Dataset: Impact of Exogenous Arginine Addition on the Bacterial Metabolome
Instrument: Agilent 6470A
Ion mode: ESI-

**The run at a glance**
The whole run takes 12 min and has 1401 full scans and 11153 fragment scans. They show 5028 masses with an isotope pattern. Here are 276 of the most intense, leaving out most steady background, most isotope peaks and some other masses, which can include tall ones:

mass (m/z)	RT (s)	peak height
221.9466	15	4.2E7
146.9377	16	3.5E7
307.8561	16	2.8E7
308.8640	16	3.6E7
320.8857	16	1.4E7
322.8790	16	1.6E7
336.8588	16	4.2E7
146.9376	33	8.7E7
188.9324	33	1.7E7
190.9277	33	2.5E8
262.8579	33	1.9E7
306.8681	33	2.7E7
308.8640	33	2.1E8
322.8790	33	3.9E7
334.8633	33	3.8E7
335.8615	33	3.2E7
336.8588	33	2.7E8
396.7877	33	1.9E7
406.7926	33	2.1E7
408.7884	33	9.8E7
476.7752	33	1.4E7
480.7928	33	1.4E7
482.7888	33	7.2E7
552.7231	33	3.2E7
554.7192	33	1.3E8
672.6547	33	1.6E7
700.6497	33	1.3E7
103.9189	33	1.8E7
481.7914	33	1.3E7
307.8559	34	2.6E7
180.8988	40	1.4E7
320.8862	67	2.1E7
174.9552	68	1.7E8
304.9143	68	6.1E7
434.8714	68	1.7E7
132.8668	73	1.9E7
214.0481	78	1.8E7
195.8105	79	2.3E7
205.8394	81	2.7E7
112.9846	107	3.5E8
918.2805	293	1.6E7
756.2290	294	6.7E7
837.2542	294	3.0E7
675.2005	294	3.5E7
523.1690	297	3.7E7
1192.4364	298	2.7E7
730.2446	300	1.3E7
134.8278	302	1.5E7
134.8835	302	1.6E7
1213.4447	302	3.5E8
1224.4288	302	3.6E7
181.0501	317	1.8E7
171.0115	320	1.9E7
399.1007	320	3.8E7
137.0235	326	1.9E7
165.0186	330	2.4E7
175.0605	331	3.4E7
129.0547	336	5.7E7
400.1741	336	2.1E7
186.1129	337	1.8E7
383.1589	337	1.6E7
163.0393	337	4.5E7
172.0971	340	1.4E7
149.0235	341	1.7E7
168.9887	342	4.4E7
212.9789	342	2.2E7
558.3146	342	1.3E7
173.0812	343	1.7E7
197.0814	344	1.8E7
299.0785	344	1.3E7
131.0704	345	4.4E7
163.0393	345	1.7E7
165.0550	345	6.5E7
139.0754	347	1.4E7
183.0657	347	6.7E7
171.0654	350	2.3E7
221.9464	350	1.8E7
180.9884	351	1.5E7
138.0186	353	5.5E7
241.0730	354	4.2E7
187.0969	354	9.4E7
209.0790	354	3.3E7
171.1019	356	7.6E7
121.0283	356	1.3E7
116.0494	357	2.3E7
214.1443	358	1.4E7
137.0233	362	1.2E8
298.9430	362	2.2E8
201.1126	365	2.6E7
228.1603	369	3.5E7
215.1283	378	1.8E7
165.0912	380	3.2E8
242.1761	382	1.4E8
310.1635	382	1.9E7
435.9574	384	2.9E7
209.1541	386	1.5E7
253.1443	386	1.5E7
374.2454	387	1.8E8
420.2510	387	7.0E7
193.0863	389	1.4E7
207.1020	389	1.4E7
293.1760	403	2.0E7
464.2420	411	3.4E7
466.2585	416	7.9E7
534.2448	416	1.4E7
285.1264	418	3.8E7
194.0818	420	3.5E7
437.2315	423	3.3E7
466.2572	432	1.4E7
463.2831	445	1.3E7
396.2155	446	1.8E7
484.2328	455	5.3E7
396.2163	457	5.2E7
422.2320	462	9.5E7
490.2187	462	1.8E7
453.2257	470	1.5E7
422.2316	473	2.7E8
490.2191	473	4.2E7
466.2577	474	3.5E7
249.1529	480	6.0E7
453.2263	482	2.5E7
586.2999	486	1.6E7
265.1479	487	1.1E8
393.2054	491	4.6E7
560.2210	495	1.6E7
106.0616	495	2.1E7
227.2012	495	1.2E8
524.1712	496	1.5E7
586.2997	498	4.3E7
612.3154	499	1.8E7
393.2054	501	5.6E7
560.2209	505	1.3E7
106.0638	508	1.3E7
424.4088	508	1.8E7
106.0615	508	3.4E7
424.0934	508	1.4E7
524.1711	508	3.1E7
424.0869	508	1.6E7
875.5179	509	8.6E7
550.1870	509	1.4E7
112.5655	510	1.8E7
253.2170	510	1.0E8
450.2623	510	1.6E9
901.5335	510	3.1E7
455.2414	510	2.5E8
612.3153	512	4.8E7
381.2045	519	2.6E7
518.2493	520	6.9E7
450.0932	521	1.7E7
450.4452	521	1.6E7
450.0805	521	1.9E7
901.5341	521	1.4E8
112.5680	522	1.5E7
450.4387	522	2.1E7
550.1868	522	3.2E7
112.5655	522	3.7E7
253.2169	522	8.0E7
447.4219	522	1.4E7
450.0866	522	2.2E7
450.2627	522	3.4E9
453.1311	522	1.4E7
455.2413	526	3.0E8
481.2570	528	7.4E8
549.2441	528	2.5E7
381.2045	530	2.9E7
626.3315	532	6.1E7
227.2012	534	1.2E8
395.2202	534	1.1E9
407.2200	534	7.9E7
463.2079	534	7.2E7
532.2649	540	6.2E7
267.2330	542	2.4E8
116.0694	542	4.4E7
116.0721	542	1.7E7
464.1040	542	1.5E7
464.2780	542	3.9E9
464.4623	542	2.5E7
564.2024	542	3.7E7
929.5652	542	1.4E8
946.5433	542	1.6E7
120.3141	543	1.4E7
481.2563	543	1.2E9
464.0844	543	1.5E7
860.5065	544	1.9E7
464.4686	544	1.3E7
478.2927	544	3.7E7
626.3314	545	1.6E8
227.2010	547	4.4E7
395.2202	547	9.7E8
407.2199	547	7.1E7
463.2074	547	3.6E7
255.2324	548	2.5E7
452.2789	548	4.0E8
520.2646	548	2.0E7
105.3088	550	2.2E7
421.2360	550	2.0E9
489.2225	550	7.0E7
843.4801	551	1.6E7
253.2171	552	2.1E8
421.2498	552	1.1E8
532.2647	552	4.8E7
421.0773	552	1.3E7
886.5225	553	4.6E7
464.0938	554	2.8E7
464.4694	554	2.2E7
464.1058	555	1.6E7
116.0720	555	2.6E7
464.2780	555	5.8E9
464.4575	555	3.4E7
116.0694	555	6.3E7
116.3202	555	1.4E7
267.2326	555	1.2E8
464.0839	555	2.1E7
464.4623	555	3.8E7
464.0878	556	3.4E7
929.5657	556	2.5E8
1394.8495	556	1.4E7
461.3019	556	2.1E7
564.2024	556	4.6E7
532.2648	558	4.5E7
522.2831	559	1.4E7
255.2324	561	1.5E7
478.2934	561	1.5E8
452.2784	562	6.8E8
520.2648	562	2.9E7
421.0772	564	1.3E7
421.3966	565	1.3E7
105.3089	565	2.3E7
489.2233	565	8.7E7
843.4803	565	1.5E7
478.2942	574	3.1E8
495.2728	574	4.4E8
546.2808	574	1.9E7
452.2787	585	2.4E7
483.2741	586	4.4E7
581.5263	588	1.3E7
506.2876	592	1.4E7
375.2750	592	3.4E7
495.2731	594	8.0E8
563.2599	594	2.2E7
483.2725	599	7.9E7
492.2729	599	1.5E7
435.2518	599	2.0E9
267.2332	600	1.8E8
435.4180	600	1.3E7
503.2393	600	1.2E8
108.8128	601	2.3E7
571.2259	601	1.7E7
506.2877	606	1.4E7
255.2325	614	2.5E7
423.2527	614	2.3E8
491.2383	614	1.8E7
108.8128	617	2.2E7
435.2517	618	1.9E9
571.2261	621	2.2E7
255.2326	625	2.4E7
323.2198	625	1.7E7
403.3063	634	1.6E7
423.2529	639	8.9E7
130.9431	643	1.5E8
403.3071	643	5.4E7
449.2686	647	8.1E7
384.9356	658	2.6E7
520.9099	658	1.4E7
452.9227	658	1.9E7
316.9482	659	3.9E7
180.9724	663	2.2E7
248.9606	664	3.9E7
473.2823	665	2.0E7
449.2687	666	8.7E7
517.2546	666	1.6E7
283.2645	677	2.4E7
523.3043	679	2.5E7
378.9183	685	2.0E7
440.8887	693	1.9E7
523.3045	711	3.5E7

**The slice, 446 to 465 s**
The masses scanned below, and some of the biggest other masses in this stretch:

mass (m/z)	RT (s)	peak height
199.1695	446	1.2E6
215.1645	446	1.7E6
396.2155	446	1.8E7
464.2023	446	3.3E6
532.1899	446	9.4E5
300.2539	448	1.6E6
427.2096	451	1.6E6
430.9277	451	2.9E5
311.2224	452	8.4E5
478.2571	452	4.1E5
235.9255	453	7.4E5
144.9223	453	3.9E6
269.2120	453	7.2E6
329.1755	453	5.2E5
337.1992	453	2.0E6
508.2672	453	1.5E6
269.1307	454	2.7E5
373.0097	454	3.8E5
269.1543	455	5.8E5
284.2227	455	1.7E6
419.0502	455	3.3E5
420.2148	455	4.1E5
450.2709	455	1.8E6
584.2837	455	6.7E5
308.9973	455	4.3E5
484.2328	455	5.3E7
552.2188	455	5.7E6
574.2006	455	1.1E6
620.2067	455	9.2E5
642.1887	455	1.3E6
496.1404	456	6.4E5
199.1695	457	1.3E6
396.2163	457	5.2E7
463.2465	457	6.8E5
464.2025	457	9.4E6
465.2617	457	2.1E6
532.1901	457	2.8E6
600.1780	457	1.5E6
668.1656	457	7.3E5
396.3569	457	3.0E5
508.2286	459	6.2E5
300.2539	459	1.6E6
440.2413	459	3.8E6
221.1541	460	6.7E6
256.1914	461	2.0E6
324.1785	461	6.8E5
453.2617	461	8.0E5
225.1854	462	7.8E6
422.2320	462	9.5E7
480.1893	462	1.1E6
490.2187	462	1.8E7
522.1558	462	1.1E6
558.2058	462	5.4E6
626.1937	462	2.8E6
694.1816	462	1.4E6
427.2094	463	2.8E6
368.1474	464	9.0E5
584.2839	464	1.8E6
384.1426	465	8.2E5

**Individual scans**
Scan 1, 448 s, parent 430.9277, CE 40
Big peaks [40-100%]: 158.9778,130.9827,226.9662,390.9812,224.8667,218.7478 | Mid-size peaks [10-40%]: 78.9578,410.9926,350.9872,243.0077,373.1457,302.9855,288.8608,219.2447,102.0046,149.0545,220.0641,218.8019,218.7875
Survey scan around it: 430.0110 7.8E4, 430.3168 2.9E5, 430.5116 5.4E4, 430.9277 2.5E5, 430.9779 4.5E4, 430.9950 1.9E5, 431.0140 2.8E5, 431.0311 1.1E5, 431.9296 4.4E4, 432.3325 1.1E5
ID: Likely inorganic or metal-containing ion. Estimated probability 0.65. The spectrum may be mixed.

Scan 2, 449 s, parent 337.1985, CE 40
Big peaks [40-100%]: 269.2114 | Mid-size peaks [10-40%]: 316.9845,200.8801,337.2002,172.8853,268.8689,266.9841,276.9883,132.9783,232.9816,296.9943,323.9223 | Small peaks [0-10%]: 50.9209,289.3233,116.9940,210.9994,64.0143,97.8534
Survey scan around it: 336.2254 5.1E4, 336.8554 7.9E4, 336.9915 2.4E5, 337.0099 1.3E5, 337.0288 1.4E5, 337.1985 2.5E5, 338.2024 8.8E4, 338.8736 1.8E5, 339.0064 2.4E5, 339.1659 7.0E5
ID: Ion formula C17H30NaO5-; adduct and structure open. Another ion of the same compound would help confirm this. Much of the strong signal is not assigned to this ion. The spectrum may be mixed.

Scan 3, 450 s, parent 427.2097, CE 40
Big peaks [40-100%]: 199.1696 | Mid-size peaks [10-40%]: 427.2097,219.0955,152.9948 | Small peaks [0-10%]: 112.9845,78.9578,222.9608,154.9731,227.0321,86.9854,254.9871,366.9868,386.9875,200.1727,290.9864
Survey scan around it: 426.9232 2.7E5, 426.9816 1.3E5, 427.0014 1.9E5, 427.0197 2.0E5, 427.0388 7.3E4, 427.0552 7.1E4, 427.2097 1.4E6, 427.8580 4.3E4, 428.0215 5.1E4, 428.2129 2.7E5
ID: LPG 12:0, C18H37O9P, [M-H]-; lysophosphatidylglycerol by its class-specific fragments.
Fragment ions:
- 427.2097 = C18H36O9P- (precursor)
- 199.1696 = C12H23O2-
- 154.9731 = C2H4O6P-
- 152.9948 = C3H6O5P-
- 78.9578 = O3P-

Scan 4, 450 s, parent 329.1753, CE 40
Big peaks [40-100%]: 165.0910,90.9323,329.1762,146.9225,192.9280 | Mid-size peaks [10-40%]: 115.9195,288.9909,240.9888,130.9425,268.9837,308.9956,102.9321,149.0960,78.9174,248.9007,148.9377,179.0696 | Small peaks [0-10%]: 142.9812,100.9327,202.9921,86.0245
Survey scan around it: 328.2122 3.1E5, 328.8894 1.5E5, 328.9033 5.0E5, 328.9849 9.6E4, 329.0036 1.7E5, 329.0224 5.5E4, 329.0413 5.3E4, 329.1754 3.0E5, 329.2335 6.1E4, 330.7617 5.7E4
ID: Ion formula C20H25O4-; adduct and structure open. A better scan would help confirm this. Much of the strong signal is not assigned to this ion. The spectrum may be mixed.

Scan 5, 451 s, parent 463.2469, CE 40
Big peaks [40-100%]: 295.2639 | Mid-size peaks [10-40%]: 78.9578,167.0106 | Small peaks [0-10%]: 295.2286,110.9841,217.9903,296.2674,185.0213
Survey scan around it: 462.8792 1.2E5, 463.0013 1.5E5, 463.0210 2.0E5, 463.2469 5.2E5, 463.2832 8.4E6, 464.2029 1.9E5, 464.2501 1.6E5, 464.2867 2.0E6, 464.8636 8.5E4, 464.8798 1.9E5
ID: Candidate ion formulas, none certain: C22H40O8P- 0.84. Top candidate: [M-H]- of C22H41O8P. If C22H40O8P-: assigned ions: 295.2639 C19H35O2-, 295.2286 C18H31O3-, 167.0106 C4H8O5P-, 110.9841 CH4O4P-, 78.9578 O3P-. The spectrum may be mixed.

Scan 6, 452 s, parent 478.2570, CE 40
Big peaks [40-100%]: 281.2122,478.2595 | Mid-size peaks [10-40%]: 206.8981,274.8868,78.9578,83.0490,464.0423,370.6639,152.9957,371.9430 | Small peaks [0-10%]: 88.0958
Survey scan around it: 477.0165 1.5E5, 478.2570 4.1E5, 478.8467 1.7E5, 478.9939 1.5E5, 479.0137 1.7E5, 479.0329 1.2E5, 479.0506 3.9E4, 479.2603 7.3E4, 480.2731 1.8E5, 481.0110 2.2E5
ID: Ion C22H41NO8P-, likely [M-H]- of C22H42NO8P; structure open. A better scan would help confirm this. Estimated probability 0.73.
Fragment ions:
- 478.2595 = C22H41NO8P- (precursor)
- 281.2122 = C17H29O3- loss of C5H12NO5P
- 152.9957 = C3H6O5P-
- 83.0490 = C5H7O-
- 78.9578 = O3P-
Candidates for C22H42NO8P [M-H]-, with the chance of each:
- 35% CCCCCC=CCCCCCCCC(=O)NCCOP(=O)(O)OCC(O)COC(C)=O
- 65% other

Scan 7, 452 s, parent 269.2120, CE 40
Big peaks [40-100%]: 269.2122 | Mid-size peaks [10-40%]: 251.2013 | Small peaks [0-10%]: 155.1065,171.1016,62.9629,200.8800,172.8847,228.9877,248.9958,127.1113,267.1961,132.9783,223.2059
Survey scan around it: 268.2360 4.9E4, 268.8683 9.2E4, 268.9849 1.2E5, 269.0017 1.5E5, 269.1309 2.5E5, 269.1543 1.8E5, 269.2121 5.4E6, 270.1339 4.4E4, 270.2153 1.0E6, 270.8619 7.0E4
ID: Ion C16H29O3-, likely [M-H]- of C16H30O3; structure open. Estimated probability 0.98.
Fragment ions:
- 269.2122 = C16H29O3- (precursor)
- 251.2013 = C16H27O2- loss of H2O
- 223.2059 = C15H27O- loss of CH2O2
- 171.1016 = C9H15O3- loss of C7H14
- 155.1065 = C9H15O2- loss of C7H14O
- 127.1113 = C8H15O- loss of C8H14O2

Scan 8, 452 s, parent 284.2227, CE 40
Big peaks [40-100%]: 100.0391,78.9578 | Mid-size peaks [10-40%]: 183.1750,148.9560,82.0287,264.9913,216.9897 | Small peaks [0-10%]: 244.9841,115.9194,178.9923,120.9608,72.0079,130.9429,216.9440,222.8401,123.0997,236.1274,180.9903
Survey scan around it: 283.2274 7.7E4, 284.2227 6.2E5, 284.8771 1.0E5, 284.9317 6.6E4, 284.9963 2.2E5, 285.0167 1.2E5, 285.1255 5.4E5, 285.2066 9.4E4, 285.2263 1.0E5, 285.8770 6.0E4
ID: Ion C16H30NO3-, likely [M-H]- of C16H31NO3; structure open. Estimated probability 0.76.
Fragment ions:
- 183.1750 = C12H23O- loss of C4H7NO2
- 100.0391 = C4H6NO2- loss of C12H24O
- 82.0287 = C4H4NO-
- 72.0079 = C2H2NO2-

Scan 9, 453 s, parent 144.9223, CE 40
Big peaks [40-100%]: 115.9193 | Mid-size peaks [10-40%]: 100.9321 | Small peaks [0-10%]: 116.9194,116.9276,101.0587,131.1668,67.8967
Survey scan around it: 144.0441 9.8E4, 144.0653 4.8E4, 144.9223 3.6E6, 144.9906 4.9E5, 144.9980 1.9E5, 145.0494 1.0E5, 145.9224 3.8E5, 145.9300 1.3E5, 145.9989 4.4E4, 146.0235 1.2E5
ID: Likely inorganic or metal-containing ion. Estimated probability 0.80.

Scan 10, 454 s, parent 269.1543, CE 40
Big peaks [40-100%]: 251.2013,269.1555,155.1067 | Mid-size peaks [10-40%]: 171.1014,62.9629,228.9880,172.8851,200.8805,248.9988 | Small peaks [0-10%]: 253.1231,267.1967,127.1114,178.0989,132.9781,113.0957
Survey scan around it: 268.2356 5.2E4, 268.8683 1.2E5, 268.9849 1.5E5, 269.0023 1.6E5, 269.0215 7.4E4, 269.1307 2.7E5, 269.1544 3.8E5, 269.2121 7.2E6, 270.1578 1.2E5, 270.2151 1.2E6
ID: Ion C18H21O2-, likely [M-H]- of C18H22O2; structure open. The spectrum may be mixed.

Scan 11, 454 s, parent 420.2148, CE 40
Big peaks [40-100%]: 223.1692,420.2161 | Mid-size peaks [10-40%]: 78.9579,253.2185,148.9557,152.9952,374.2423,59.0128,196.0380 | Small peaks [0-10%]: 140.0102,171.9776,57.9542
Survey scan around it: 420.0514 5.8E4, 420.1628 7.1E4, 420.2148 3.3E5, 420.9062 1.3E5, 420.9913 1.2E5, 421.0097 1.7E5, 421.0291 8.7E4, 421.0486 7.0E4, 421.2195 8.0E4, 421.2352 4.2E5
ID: A weak lead: LPE 14:2, C19H36NO7P, [M-H]-. Estimated probability 0.72. The spectrum may be mixed.
Fragment ions:
- 420.2161 = C19H35NO7P- (precursor)
- 253.2185 = C16H29O2- loss of C3H6NO5P
- 223.1692 = C14H23O2- loss of C5H12NO5P
- 152.9952 = C3H6O5P-
- 140.0102 = C2H7NO4P-
- 78.9579 = O3P-
- 59.0128 = C2H3O2-

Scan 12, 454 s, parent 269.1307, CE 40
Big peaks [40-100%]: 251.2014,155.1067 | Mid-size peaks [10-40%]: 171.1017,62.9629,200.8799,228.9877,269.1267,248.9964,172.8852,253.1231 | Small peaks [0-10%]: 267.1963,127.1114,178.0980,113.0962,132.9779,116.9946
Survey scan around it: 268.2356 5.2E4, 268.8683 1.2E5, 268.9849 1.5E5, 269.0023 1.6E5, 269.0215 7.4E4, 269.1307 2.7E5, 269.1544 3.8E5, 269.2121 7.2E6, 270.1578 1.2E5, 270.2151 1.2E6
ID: Best ion formula, uncertain: C14H22O3P-. A better scan would help confirm this. The spectrum may be mixed.

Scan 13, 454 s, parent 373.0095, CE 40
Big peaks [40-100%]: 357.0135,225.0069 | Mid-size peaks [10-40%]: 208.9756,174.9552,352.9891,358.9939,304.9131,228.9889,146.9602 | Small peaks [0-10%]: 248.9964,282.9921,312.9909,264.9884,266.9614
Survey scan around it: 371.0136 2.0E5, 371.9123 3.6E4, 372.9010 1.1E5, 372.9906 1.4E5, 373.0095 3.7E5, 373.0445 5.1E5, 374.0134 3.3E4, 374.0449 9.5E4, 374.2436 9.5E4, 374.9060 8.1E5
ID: Candidate ion formulas, none certain: C11H11N4O7P2- 0.11. The spectrum may be mixed.

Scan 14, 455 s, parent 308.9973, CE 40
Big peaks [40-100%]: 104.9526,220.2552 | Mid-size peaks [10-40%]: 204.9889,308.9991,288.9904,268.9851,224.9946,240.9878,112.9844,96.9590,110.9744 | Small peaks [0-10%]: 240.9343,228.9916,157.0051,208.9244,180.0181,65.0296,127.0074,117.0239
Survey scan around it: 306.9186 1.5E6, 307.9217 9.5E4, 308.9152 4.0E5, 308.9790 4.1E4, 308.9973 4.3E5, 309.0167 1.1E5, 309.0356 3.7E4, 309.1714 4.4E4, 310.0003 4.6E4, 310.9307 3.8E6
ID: Best ion formula, uncertain: C12H3F6O3-. Much of the strong signal is not assigned to this ion. The spectrum may be mixed.

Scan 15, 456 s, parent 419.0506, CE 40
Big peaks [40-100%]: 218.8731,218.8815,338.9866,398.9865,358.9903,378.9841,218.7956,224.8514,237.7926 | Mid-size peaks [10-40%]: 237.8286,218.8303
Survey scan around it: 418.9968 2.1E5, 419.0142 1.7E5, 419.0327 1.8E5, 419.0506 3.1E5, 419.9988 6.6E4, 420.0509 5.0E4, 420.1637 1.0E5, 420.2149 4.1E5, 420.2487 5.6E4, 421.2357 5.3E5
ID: Likely inorganic or metal-containing ion. Estimated probability 0.65. The spectrum may be mixed.

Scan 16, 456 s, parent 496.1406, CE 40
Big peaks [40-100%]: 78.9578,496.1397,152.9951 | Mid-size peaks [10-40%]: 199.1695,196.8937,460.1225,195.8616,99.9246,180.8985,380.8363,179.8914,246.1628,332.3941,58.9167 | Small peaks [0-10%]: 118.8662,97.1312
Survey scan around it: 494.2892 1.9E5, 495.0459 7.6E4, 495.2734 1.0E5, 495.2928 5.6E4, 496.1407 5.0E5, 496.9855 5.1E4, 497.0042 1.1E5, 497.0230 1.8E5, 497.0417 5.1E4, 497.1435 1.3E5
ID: Candidate ion formulas, none certain: C22H27NO10P- 0.16.

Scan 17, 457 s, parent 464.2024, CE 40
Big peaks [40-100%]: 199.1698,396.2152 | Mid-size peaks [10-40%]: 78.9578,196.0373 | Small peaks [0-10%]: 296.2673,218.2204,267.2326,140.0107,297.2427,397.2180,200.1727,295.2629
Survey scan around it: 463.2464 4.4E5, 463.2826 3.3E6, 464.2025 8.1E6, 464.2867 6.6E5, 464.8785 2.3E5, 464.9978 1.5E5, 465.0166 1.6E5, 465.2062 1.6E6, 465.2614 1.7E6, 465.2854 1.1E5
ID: A weak lead: LPE 12:0, C17H36NO7P, [M-H+HCOONa]-. Another ion of the same compound would help confirm this. Estimated probability 0.53.
Fragment ions:
- 267.2326 = C17H31O2- loss of CH5NNaO7P
- 199.1698 = C12H23O2-
- 78.9578 = O3P-

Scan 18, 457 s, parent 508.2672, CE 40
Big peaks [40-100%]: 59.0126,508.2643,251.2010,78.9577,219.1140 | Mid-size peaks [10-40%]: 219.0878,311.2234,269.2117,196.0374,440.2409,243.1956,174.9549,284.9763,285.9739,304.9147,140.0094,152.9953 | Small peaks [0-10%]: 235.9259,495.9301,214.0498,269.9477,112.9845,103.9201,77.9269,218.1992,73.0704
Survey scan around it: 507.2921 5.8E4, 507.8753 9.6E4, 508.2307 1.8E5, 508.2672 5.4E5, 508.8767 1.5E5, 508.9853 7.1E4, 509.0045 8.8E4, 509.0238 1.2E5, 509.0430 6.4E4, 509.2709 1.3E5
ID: Ion C23H43NO9P-, likely [M-H]- of C23H44NO9P; structure open. A better scan would help confirm this. Estimated probability 0.80. The spectrum may be mixed.
Fragment ions:
- 508.2643 = C23H43NO9P- (precursor)
- 440.2409 = C19H39NO8P- loss of C4H4O
- 311.2234 = C18H31O4- loss of C5H12NO5P
- 269.2117 = C16H29O3-
- 251.2010 = C16H27O2-
- 243.1956 = C14H27O3-
- 219.1140 = C10H20O3P-
- 219.0878 = C9H15O6-
- 196.0374 = C5H11NO5P-
- 152.9953 = C3H6O5P-
- 78.9577 = O3P-
- 59.0126 = C2H3O2-

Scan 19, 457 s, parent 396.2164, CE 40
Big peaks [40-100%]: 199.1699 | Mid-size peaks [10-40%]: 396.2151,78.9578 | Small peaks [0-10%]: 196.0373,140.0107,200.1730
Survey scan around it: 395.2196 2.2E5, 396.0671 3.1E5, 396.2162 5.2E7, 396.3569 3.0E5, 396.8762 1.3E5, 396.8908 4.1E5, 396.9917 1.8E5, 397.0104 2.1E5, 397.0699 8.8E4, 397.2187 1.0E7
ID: Comes out with scan 17, and the two masses fit one molecule, C17H36NO7P, as [M-H+HCOONa]- there and [M-H]- here. LPE 12:0, C17H36NO7P, [M-H]-; lysophosphatidylethanolamine by its class-specific fragments.
Fragment ions:
- 396.2151 = C17H35NO7P- (precursor)
- 199.1699 = C12H23O2- loss of C5H12NO5P
- 196.0373 = C5H11NO5P-
- 78.9578 = O3P-

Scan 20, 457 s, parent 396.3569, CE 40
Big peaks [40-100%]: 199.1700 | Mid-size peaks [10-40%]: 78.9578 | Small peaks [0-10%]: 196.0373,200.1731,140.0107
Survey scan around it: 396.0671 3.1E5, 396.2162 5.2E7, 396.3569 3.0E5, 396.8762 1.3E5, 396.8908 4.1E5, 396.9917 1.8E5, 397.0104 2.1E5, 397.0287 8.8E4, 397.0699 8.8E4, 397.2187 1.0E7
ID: Candidate ion formulas, none certain: C23H46N3O2- 0.13. The spectrum may be mixed.

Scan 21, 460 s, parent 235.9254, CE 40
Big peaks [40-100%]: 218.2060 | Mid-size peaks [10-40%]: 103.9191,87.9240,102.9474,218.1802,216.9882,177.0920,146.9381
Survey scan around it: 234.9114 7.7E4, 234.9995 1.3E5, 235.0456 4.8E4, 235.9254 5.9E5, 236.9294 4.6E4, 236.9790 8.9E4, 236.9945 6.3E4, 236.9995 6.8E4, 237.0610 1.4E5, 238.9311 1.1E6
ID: Likely inorganic or metal-containing ion. A better scan would help confirm this. Estimated probability 0.78.

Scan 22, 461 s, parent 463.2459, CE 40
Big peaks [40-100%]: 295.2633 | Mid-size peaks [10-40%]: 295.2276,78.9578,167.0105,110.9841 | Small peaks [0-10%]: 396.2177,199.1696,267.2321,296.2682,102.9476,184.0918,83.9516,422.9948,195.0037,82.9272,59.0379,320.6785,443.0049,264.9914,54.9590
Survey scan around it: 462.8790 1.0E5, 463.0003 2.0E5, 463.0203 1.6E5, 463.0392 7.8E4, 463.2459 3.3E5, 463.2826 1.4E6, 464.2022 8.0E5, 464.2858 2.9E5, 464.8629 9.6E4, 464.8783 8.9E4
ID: Candidate ion formulas, none certain: C22H40O8P- 0.70. Top candidate: [M-H]- of C22H41O8P. If C22H40O8P-: peaks explained: 295.2633 C19H35O2-, 295.2276 C18H31O3-, 267.2321 C17H31O2-, 199.1696 C12H23O2-, 167.0105 C4H8O5P-, 110.9841 CH4O4P-, 78.9578 O3P-. The spectrum may be mixed.

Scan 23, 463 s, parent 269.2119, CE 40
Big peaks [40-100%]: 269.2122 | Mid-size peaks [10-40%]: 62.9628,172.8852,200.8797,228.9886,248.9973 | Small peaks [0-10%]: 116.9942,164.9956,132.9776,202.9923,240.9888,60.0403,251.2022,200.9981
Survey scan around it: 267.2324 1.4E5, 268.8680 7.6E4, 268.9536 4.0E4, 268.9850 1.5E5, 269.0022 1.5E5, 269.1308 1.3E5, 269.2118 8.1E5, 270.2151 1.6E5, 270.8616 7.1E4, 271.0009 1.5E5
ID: Ion formula C16H29O3-; adduct and structure open. A better scan would help confirm this.

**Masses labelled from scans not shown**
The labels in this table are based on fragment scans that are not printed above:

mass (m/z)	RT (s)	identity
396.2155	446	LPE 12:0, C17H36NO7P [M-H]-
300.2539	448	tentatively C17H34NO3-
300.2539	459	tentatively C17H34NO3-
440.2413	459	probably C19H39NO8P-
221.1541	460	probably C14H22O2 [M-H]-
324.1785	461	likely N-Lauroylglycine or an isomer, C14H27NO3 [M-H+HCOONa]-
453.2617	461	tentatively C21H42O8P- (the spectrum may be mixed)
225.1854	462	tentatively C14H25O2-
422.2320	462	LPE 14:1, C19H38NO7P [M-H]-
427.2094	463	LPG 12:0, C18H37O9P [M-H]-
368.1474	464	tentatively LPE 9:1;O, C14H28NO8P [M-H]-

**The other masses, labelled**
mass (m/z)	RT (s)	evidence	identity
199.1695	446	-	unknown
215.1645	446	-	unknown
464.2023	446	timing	probably [M-H+HCOONa]- of the molecule that gives 396.2155 (LPE 12:0)
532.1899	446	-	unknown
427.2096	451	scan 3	LPG 12:0, C18H37O9P [M-H]-
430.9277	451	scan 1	probably an inorganic or metal-containing ion
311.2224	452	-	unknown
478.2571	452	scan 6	probably C22H42NO8P [M-H]-
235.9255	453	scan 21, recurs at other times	probably an inorganic or metal-containing ion (perhaps background, or a peak's tail)
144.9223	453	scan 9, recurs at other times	probably an inorganic or metal-containing ion (perhaps background, or a peak's tail)
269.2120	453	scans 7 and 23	probably C16H30O3 [M-H]-
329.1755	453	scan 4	probably C20H25O4- (the spectrum may be mixed)
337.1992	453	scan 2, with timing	probably [M-H+HCOONa]- of the molecule that gives 269.2120 (C16H30O3)
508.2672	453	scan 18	probably C23H44NO9P [M-H]- (the spectrum may be mixed)
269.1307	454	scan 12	tentatively C14H22O3P- (the spectrum may be mixed)
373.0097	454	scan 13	unknown
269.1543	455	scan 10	probably C18H22O2 [M-H]- (the spectrum may be mixed)
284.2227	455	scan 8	probably C16H31NO3 [M-H]-
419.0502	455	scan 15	probably an inorganic or metal-containing ion
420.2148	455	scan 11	tentatively LPE 14:2, C19H36NO7P [M-H]- (the spectrum may be mixed)
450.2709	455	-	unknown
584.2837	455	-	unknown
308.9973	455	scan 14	tentatively C12H3F6O3- (the spectrum may be mixed)
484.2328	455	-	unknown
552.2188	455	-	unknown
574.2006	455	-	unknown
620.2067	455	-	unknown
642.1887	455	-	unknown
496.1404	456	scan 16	unknown
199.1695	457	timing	probably an in-source fragment of the molecule that gives 396.2163 (LPE 12:0)
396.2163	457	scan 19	LPE 12:0, C17H36NO7P [M-H]-
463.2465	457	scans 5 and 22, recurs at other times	unknown (perhaps background, or a peak's tail)
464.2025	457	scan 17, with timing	probably [M-H+HCOONa]- of the molecule that gives 396.2163 (LPE 12:0)
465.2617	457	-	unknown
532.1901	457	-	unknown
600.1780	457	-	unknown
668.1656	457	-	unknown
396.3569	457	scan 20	unknown
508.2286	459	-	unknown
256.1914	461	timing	probably [M-H]- of the molecule that gives 324.1785 (likely N-Lauroylglycine or an isomer)
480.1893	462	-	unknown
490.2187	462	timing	probably [M-H+HCOONa]- of the molecule that gives 422.2320 (LPE 14:1)
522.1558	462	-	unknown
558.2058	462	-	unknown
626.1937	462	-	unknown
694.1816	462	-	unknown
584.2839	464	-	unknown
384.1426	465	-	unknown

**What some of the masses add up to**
- At 446 s, 2 masses probably come from one molecule, LPE 12:0 (C17H36NO7P): 396.2155 [M-H]- and 464.2023 [M-H+HCOONa]-.
- At 453 s, 2 masses probably come from one molecule, C16H30O3: 269.2120 [M-H]- and 337.1992 [M-H+HCOONa]-.
- At 457 s, 3 masses probably come from one molecule, LPE 12:0 (C17H36NO7P): 396.2163 [M-H]-, 464.2025 [M-H+HCOONa]- and 199.1695 fragment.
- At 461 s, 2 masses probably come from one molecule, likely N-Lauroylglycine or an isomer (C14H27NO3): 324.1785 [M-H+HCOONa]- and 256.1914 [M-H]-.
- At 462 s, 2 masses probably come from one molecule, LPE 14:1 (C19H38NO7P): 422.2320 [M-H]- and 490.2187 [M-H+HCOONa]-.